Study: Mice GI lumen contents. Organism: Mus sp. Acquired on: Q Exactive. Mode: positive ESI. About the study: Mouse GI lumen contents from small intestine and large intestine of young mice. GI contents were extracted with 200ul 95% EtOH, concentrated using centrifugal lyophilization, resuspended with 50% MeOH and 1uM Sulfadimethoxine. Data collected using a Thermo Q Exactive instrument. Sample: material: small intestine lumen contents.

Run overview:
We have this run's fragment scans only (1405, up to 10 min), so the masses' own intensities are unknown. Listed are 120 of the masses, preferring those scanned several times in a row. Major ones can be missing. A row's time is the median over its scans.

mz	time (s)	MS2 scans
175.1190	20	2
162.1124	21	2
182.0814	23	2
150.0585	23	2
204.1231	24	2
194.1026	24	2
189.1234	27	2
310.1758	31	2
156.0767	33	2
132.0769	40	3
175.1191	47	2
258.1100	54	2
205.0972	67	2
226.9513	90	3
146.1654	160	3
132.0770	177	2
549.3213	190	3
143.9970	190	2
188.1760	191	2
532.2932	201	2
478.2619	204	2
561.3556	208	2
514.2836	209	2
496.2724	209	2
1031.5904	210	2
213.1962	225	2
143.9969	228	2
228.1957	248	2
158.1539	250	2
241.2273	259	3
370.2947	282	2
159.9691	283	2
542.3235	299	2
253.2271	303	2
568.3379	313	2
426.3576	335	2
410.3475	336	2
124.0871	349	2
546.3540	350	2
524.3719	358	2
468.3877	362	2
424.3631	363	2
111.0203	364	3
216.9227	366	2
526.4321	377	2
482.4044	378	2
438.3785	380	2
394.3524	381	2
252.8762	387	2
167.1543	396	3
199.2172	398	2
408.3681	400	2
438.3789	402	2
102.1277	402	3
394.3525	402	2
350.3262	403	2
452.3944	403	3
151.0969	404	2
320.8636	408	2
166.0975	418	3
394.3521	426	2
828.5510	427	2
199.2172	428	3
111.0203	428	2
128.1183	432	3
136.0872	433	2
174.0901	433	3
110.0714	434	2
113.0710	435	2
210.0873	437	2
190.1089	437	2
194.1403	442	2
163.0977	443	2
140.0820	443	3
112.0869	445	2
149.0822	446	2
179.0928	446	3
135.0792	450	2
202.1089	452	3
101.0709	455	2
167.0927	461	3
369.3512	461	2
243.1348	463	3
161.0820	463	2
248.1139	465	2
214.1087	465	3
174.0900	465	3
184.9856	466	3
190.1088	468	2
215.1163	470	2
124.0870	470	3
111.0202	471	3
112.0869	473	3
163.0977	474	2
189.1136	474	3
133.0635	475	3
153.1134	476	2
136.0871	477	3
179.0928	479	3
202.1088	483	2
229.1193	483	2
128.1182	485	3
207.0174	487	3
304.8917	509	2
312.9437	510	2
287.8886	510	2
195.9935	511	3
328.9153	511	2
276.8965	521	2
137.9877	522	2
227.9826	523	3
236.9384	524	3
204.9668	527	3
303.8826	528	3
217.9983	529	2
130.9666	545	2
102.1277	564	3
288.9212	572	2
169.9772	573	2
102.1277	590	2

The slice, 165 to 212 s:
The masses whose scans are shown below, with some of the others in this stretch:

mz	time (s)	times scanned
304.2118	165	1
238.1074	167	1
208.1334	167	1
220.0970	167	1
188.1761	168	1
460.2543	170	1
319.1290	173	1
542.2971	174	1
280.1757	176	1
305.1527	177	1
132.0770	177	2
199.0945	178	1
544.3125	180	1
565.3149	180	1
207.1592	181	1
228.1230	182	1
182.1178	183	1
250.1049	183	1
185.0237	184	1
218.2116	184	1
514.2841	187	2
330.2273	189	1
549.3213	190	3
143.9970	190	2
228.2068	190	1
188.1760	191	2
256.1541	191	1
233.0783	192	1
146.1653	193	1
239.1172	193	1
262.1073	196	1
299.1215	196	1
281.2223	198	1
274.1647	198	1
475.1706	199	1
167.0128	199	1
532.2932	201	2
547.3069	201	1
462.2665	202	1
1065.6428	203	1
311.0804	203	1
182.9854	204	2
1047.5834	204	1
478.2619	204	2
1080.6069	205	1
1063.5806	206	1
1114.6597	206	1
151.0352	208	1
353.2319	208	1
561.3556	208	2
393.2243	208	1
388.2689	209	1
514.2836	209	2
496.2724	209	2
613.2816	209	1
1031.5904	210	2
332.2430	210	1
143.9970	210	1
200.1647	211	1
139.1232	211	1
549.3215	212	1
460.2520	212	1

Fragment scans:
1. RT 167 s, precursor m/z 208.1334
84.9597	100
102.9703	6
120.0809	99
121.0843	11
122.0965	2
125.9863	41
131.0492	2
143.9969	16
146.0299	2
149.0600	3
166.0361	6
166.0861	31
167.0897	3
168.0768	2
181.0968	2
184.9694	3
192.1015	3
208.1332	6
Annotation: Ion formula probably C12H18NO2+. Much of the strong signal is not assigned to this ion.

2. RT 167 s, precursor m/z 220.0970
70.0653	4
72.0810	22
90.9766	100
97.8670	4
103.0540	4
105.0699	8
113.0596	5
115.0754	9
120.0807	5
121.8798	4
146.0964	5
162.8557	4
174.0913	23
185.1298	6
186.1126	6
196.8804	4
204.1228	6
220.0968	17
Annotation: Ion formula probably C12H14NO3+. Much of the strong signal is not assigned to this ion.

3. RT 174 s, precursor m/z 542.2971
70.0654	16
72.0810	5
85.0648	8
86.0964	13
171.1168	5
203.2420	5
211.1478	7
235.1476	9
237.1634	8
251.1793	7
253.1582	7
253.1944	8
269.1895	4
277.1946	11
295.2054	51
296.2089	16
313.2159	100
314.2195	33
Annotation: Fragments with one fitting formula: 86.0964 C5H12N+, 85.0648 C5H9O+, 70.0654 C4H8N+. Commonly read as 70.0654 (proline immonium), though other structures fit. Formula: undetermined. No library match.

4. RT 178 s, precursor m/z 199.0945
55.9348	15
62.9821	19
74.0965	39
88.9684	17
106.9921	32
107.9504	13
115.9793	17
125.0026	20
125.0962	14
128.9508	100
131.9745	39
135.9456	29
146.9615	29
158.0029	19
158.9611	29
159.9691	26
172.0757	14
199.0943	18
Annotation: Formula: undetermined. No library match.

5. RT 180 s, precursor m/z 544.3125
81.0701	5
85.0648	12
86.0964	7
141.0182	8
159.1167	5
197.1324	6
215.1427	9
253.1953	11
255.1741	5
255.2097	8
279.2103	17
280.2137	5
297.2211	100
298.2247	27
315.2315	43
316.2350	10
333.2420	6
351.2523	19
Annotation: Ion formula probably C27H46NO10+. A better scan would help confirm this.
Peak assignments:
- 81.0701 C6H9+
- 85.0648 C5H9O+
- 141.0182 C6H5O4+
- 159.1167 C12H15+
- 197.1324 C15H17+
- 215.1427 C15H19O+
- 253.1953 C19H25+
- 255.1741 C18H23O+
- 279.2103 C21H27+
- 297.2211 C21H29O+
- 315.2315 C21H31O2+
- 333.2420 C21H33O3+
- 351.2523 C21H35O4+
Ranked candidates for C27H42O10 [M+NH4]+:
- 11% CC12CCC(O)CC1CCC1C2CCC2(C)C1CCC2(O)C(=O)COC1OC(C(=O)O)C(O)C(O)C1O
- 89% other

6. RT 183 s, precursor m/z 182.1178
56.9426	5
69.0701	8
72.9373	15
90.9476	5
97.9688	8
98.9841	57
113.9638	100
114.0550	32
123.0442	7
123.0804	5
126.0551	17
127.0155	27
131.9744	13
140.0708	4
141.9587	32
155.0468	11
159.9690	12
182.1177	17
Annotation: The ion is C10H16NO2+. Possibly formed in the source. Much of the strong signal is not assigned to this ion.

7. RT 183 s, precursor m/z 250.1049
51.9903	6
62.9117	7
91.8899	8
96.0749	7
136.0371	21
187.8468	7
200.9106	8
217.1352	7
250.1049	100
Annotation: C11H17NNaO4+; most likely C11H17NO4 as [M+Na]+. No structure assigned.

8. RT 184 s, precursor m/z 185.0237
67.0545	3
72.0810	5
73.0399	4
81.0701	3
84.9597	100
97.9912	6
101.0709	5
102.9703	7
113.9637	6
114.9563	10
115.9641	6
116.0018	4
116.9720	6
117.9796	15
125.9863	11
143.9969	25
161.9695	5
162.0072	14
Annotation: Reads as inorganic or metal-containing ion.

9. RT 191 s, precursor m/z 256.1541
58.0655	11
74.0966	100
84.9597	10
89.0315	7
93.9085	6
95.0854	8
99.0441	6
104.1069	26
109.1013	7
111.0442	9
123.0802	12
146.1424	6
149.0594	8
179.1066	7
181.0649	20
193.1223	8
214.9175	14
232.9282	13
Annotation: Ion formula probably C13H22NO4+.
Peak assignments:
- 58.0655 C3H8N+
- 74.0966 C4H12N+
- 95.0854 C7H11+
- 99.0441 C5H7O2+
- 104.1069 C5H14NO+
- 109.1013 C8H13+
- 111.0442 C6H7O2+
- 123.0802 C8H11O+
- 179.1066 C11H15O2+
- 193.1223 C12H17O2+

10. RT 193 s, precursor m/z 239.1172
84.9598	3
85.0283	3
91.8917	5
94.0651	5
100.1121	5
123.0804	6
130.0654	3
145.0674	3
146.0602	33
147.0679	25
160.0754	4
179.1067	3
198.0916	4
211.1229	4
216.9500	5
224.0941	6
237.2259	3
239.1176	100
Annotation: C15H15N2O+; most likely C15H14N2O as [M+H]+. No structure assigned. A better scan would help confirm this.
Peak assignments:
- 94.0651 C6H8N+
- 123.0804 C8H11O+
- 130.0654 C9H8N+
- 146.0602 C9H8NO+
- 147.0679 C9H9NO+•
- 160.0754 C10H10NO+
- 198.0916 C13H12NO+
- 211.1229 C14H15N2+
- 224.0941 C14H12N2O+•
- 239.1176 C15H15N2O+ precursor
Ranked candidates for C15H14N2O [M+H]+:
- 9% 1-methyl-3-(pyridin-4-ylmethyl)-3H-indol-2-one, CN1C(=O)C(Cc2ccncc2)c2ccccc21
- 3% 1-methyl-3-(pyridin-3-ylmethyl)-3H-indol-2-one, CN1C(=O)C(Cc2cccnc2)c2ccccc21
- 88% other

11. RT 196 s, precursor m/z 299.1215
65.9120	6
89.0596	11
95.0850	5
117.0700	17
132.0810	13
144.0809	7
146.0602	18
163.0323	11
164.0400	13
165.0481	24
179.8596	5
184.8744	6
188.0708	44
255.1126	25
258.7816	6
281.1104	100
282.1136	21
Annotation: Tentatively Cc1ccc2nc(SCC(C)(O)c3ccccc3)[nH]c2c1 (C17H18N2OS, [M+H]+). Likely class: Benzimidazoles. A better scan would help confirm this.
Peak assignments:
- 95.0850 C7H11+
- 117.0700 C9H9+
- 132.0810 C9H10N+
- 144.0809 C10H10N+
- 146.0602 C9H8NO+
- 163.0323 C8H7N2S+
- 164.0400 C8H8N2S+•
- 165.0481 C8H9N2S+
- 281.1104 C17H17N2S+
Ranked candidates for C17H18N2OS [M+H]+:
- 57% Cc1ccc2nc(SCC(C)(O)c3ccccc3)[nH]c2c1
- 43% other

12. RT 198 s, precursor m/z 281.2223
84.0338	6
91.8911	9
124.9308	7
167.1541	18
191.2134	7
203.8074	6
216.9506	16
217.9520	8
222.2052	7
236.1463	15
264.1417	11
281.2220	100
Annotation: C16H29N2O2+; most likely C16H28N2O2 as [M+H]+. No structure assigned.

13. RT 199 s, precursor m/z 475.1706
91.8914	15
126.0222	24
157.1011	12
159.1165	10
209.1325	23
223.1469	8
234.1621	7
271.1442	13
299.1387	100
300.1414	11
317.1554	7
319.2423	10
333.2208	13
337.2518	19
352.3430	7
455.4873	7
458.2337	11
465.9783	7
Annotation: Neutral losses: C6H8O6 to 299.1387. Fragments with one fitting formula: 159.1165 C12H15+, 157.1011 C12H13+. Formula: undetermined. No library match.

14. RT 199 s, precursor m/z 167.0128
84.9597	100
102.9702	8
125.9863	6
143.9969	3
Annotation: Reads as inorganic or metal-containing ion.

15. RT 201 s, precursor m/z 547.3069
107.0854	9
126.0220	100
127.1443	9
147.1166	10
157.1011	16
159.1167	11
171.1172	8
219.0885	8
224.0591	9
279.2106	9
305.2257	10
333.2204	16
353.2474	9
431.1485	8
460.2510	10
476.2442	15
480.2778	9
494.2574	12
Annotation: Fragments with one fitting formula: 171.1172 C13H15+, 159.1167 C12H15+, 157.1011 C12H13+, 147.1166 C11H15+, 107.0854 C8H11+. Formula: undetermined. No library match.

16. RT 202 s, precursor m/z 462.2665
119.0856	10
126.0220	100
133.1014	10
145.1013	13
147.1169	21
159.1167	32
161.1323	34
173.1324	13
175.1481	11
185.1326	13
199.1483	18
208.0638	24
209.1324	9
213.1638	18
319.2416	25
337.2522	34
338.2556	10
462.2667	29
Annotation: Ion formula probably C26H40NO4S+. Possibly formed in the source.
Peak assignments:
- 119.0856 C9H11+
- 126.0220 C2H8NO3S+
- 133.1014 C10H13+
- 145.1013 C11H13+
- 147.1169 C11H15+
- 159.1167 C12H15+
- 161.1323 C12H17+
- 173.1324 C13H17+
- 175.1481 C13H19+
- 185.1326 C14H17+
- 199.1483 C15H19+
- 208.0638 C7H14NO4S+
- 209.1324 C16H17+
- 213.1638 C16H21+
- 319.2416 C24H31+
- 337.2522 C24H33O+
- 462.2667 C26H40NO4S+ precursor

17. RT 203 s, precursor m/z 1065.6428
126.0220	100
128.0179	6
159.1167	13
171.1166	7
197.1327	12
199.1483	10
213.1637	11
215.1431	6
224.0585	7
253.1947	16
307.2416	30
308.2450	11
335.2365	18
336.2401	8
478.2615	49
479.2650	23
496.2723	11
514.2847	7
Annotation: Fragments with one fitting formula: 171.1166 C13H15+, 159.1167 C12H15+. Formula: undetermined. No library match.

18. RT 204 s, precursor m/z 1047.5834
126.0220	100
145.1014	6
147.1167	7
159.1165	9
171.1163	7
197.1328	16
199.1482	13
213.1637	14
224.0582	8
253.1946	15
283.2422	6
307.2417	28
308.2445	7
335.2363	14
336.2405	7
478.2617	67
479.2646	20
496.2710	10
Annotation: Fragments with one fitting formula: 171.1163 C13H15+, 159.1165 C12H15+, 147.1167 C11H15+, 145.1014 C11H13+. Formula: undetermined. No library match.

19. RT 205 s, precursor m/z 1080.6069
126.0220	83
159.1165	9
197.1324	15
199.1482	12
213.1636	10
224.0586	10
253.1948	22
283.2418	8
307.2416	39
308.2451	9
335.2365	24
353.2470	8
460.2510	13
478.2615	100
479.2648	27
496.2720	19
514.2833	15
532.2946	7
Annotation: Ion formula probably C52H94N3O16S2+. Another ion of the same compound would help confirm this.
Peak assignments:
- 126.0220 C2H8NO3S+
- 159.1165 C12H15+
- 197.1324 C15H17+
- 199.1482 C15H19+
- 213.1636 C16H21+
- 224.0586 C7H14NO5S+
- 253.1948 C19H25+
- 283.2418 C21H31+
- 496.2720 C26H42NO6S+
- 514.2833 C26H44NO7S+

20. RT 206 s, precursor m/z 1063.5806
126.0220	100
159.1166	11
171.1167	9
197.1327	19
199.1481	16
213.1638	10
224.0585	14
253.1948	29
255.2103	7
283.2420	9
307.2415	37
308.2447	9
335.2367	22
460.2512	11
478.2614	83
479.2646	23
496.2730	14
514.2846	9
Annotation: Ion formula probably C52H91N2O16S2+. Likely class: Steroids and steroid derivatives.
Peak assignments:
- 126.0220 C2H8NO3S+
- 159.1166 C12H15+
- 171.1167 C13H15+
- 197.1327 C15H17+
- 199.1481 C15H19+
- 213.1638 C16H21+
- 224.0585 C7H14NO5S+
- 253.1948 C19H25+
- 255.2103 C19H27+
- 283.2420 C21H31+
- 460.2512 C26H38NO4S+
- 478.2614 C26H40NO5S+
- 496.2730 C26H42NO6S+

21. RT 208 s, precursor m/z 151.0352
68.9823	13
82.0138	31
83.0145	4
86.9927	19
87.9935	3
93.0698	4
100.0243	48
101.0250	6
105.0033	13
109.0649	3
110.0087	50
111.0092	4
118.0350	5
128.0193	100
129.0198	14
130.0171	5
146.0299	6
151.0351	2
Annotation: Reads as magnesium adduct ion (MgC5H7N2O2+).

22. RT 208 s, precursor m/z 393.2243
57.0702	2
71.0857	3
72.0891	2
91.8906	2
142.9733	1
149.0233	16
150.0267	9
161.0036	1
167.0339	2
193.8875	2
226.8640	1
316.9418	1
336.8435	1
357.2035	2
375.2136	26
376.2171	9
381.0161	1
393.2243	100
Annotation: C20H34NaO6+; most likely C20H34O6 as [M+Na]+. No structure assigned.
Peak assignments:
- 57.0702 C4H9+
- 71.0857 C5H11+
- 149.0233 C8H5O3+
- 167.0339 C8H7O4+
- 375.2136 C20H32NaO5+
- 393.2243 C20H34NaO6+ precursor

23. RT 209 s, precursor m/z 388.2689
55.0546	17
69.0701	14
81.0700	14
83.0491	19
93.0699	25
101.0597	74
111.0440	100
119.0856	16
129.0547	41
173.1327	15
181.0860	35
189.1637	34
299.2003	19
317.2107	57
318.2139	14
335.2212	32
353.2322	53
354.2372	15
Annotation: Comes out with scan 22, and together they fit one molecule, C20H34O6, as [M+Na]+ there and [M+NH4]+ here. Tentatively 6-keto-PGF1a, CCCCCC(O)C=CC1C(O)CC(O)C1CC(=O)CCCCC(=O)O (C20H34O6, [M+NH4]+).
Peak assignments:
- 55.0546 C4H7+
- 69.0701 C5H9+
- 81.0700 C6H9+
- 83.0491 C5H7O+
- 93.0699 C7H9+
- 101.0597 C5H9O2+
- 111.0440 C6H7O2+
- 119.0856 C9H11+
- 129.0547 C6H9O3+
- 173.1327 C13H17+
- 181.0860 C10H13O3+
- 189.1637 C14H21+
- 299.2003 C20H27O2+
- 317.2107 C20H29O3+
- 335.2212 C20H31O4+
- 353.2322 C20H33O5+
Ranked candidates for C20H34O6 [M+NH4]+:
- 59% 6-keto-PGF1a, CCCCCC(O)C=CC1C(O)CC(O)C1CC(=O)CCCCC(=O)O
- 5% CCCCCC(O)C=CC1C(O)CC2OC(C(O)CCCC(=O)O)CC21
- 4% CCCCCC=CCC(O)C=CC(O)C1CC(O)C(CCCC(=O)O)O1
- 32% other

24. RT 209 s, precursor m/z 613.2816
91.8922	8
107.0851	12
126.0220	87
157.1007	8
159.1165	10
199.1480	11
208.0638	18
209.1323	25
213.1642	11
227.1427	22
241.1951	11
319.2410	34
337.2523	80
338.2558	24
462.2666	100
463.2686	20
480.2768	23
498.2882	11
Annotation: The ion is C26H49N2O10S2+.
Peak assignments:
- 107.0851 C8H11+
- 126.0220 C2H8NO3S+
- 157.1007 C12H13+
- 159.1165 C12H15+
- 199.1480 C15H19+
- 208.0638 C7H14NO4S+
- 213.1642 C16H21+
- 227.1427 C16H19O+
- 241.1951 C18H25+

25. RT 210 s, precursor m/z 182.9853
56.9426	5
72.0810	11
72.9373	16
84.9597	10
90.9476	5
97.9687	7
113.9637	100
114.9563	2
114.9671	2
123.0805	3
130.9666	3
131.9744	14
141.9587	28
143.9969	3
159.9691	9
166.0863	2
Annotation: Reads as inorganic or metal-containing ion.

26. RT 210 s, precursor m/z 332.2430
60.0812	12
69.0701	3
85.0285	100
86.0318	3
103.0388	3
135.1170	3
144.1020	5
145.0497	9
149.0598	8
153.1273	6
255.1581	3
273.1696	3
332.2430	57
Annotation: Level 3: CAR 10:0;O | C17H33NO5 | [M+H]+.
Peak assignments:
- 60.0812 C3H10N+
- 85.0285 C4H5O2+
- 144.1020 C7H14NO2+
- 145.0497 C6H9O4+
- 149.0598 C9H9O2+
- 153.1273 C10H17O+
- 332.2430 C17H34NO5+ precursor

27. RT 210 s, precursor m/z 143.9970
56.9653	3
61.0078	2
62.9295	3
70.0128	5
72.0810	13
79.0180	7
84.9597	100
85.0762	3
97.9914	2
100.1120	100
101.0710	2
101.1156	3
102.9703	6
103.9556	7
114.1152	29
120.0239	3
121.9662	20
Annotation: Reads as inorganic or metal-containing ion. A better scan would help confirm this.

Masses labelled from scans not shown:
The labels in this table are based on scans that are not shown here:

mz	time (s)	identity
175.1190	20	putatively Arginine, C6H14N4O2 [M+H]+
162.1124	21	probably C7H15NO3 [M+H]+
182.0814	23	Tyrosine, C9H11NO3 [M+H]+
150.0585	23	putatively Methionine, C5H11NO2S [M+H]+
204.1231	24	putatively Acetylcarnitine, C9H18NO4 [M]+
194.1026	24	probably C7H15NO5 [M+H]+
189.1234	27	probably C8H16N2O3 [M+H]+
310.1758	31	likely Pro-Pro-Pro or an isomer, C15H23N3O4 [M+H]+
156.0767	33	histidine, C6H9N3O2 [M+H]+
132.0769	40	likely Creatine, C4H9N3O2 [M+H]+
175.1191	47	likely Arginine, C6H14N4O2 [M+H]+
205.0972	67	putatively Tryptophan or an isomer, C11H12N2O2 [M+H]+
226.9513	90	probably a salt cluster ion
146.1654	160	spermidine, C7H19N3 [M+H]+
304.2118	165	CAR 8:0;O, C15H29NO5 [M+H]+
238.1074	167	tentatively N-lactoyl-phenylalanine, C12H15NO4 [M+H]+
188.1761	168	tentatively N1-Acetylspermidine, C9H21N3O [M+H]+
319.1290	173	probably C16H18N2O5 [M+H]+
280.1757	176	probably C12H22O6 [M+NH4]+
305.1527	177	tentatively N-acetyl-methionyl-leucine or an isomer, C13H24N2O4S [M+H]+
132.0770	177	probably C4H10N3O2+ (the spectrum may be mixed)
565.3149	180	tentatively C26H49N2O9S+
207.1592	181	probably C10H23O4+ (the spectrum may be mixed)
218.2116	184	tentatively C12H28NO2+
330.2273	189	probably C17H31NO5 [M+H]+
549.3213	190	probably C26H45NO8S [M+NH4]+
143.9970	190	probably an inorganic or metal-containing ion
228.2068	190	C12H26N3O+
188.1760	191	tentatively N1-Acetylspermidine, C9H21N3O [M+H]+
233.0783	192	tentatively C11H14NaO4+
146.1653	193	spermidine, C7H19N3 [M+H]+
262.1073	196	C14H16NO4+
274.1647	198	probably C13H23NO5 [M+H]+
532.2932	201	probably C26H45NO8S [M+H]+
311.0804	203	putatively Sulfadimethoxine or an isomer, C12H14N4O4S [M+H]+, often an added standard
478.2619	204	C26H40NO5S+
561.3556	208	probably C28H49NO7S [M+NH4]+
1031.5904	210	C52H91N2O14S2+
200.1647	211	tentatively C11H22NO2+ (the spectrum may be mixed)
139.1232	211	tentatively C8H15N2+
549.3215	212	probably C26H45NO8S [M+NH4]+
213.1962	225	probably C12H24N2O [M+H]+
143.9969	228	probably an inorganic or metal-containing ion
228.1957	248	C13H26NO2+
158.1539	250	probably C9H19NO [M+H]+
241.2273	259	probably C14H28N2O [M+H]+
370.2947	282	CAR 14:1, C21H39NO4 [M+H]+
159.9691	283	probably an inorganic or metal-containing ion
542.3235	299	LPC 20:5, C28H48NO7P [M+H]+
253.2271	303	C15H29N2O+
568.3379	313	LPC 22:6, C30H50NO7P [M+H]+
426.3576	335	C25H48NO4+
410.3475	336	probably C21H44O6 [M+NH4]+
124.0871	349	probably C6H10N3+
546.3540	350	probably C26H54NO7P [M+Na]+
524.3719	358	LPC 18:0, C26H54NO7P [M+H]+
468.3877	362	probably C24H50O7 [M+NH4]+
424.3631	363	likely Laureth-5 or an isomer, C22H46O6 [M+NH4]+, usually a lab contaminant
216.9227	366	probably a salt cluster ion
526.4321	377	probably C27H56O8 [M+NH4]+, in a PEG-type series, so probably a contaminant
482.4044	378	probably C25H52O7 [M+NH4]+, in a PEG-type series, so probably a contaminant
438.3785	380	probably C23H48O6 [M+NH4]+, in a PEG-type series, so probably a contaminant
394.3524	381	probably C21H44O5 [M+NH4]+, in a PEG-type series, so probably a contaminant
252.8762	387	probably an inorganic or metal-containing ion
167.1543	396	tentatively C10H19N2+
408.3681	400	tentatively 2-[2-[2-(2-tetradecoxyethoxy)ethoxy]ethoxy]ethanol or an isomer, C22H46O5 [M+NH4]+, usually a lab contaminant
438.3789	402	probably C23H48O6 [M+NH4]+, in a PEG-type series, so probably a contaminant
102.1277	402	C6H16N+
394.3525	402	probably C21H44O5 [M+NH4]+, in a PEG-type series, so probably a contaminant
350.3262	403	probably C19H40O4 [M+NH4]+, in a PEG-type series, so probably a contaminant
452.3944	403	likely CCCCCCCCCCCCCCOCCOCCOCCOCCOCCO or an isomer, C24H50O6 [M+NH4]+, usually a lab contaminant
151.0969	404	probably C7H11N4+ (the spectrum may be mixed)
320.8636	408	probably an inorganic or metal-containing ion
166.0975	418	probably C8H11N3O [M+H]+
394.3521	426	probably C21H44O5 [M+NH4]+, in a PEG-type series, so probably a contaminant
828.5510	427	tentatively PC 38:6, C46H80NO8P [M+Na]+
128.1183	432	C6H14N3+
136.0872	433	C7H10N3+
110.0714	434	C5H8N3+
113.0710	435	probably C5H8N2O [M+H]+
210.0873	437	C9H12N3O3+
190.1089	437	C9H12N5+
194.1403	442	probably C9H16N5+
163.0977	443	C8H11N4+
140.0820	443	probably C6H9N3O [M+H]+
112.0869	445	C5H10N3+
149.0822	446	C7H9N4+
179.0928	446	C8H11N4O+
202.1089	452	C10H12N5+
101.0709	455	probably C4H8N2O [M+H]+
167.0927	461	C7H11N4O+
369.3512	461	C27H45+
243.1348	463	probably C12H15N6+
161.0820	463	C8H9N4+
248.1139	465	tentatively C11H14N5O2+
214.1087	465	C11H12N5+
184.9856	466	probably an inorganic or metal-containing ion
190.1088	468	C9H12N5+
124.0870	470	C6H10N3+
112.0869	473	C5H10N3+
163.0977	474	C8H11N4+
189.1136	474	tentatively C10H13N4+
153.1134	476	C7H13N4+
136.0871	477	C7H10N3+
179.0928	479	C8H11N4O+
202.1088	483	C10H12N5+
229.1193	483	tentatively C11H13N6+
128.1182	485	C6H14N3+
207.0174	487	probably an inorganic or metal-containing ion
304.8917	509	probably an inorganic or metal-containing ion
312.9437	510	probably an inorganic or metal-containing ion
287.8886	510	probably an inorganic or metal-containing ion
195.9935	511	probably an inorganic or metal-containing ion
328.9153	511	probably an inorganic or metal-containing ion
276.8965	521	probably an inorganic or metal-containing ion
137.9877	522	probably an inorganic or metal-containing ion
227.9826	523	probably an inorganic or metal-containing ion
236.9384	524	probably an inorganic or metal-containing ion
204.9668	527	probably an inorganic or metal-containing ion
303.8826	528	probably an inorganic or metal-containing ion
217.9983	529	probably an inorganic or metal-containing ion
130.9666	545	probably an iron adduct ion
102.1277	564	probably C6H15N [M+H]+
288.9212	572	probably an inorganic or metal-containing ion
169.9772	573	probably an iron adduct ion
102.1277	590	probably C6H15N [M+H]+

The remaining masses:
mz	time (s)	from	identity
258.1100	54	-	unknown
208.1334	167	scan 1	tentatively C12H18NO2+ (the spectrum may be mixed)
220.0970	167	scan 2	tentatively C12H14NO3+ (the spectrum may be mixed)
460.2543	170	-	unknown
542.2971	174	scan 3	unknown
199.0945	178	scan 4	unknown
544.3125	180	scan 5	tentatively C27H46NO10+
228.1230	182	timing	probably [M+H]+ of the molecule that gives 250.1049 (C11H17NO4)
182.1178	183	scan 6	probably C10H16NO2+ (the spectrum may be mixed)
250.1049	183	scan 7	probably C11H17NO4 [M+Na]+
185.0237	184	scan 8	probably an inorganic or metal-containing ion
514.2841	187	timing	probably [M+H-H2O]+ of the molecule that gives 549.3213 (C26H45NO8S)
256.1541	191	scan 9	tentatively C13H22NO4+
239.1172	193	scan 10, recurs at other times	probably C15H14N2O [M+H]+ (perhaps background, or a peak's tail)
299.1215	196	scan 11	tentatively Cc1ccc2nc(SCC(C)(O)c3ccccc3)[nH]c2c1, C17H18N2OS [M+H]+
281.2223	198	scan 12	probably C16H28N2O2 [M+H]+
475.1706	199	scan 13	unknown
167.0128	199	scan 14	probably an inorganic or metal-containing ion
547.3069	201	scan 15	unknown
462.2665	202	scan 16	tentatively C26H40NO4S+
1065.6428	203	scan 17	unknown
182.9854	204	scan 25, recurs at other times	probably an inorganic or metal-containing ion (perhaps background, or a peak's tail)
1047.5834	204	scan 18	unknown
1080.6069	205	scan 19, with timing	probably [2M+NH4]+ of the molecule that gives 532.2932 (C26H45NO8S)
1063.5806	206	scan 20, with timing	probably [2M+H]+ of the molecule that gives 532.2932 (C26H45NO8S)
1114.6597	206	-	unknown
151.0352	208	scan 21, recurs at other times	probably a magnesium adduct ion (perhaps background, or a peak's tail)
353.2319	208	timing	probably [M+H-H2O]+ of the molecule that gives 388.2689 (tentatively 6-keto-PGF1a)
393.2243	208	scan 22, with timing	probably [M+Na]+ of the molecule that gives 388.2689 (tentatively 6-keto-PGF1a)
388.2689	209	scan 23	tentatively 6-keto-PGF1a, C20H34O6 [M+NH4]+
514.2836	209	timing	probably [M+H-H2O]+ of the molecule that gives 549.3215 (C26H45NO8S)
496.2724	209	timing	probably [M+H-2H2O]+ of the molecule that gives 549.3215 (C26H45NO8S)
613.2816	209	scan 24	C26H49N2O10S2+
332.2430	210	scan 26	CAR 10:0;O, C17H33NO5 [M+H]+
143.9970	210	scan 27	probably an inorganic or metal-containing ion
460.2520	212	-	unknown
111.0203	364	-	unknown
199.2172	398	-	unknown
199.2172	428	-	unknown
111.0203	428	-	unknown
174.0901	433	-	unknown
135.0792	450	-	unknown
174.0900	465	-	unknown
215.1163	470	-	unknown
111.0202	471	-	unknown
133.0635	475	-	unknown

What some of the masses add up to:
- At 183 s, 2 masses probably come from one molecule, C11H17NO4: 250.1049 [M+Na]+ and 228.1230 [M+H]+.
- At 190 s, 2 masses probably come from one molecule, C26H45NO8S: 549.3213 [M+NH4]+ and 514.2841 [M+H-H2O]+.
- At 201 s, 3 masses probably come from one molecule, C26H45NO8S: 532.2932 [M+H]+, 1063.5806 [2M+H]+ and 1080.6069 [2M+NH4]+.
- At 209 s, 3 masses probably come from one molecule, tentatively 6-keto-PGF1a (C20H34O6): 388.2689 [M+NH4]+, 393.2243 [M+Na]+ and 353.2319 [M+H-H2O]+.
- At 212 s, 3 masses probably come from one molecule, C26H45NO8S: 549.3215 [M+NH4]+, 514.2836 [M+H-H2O]+ and 496.2724 [M+H-2H2O]+.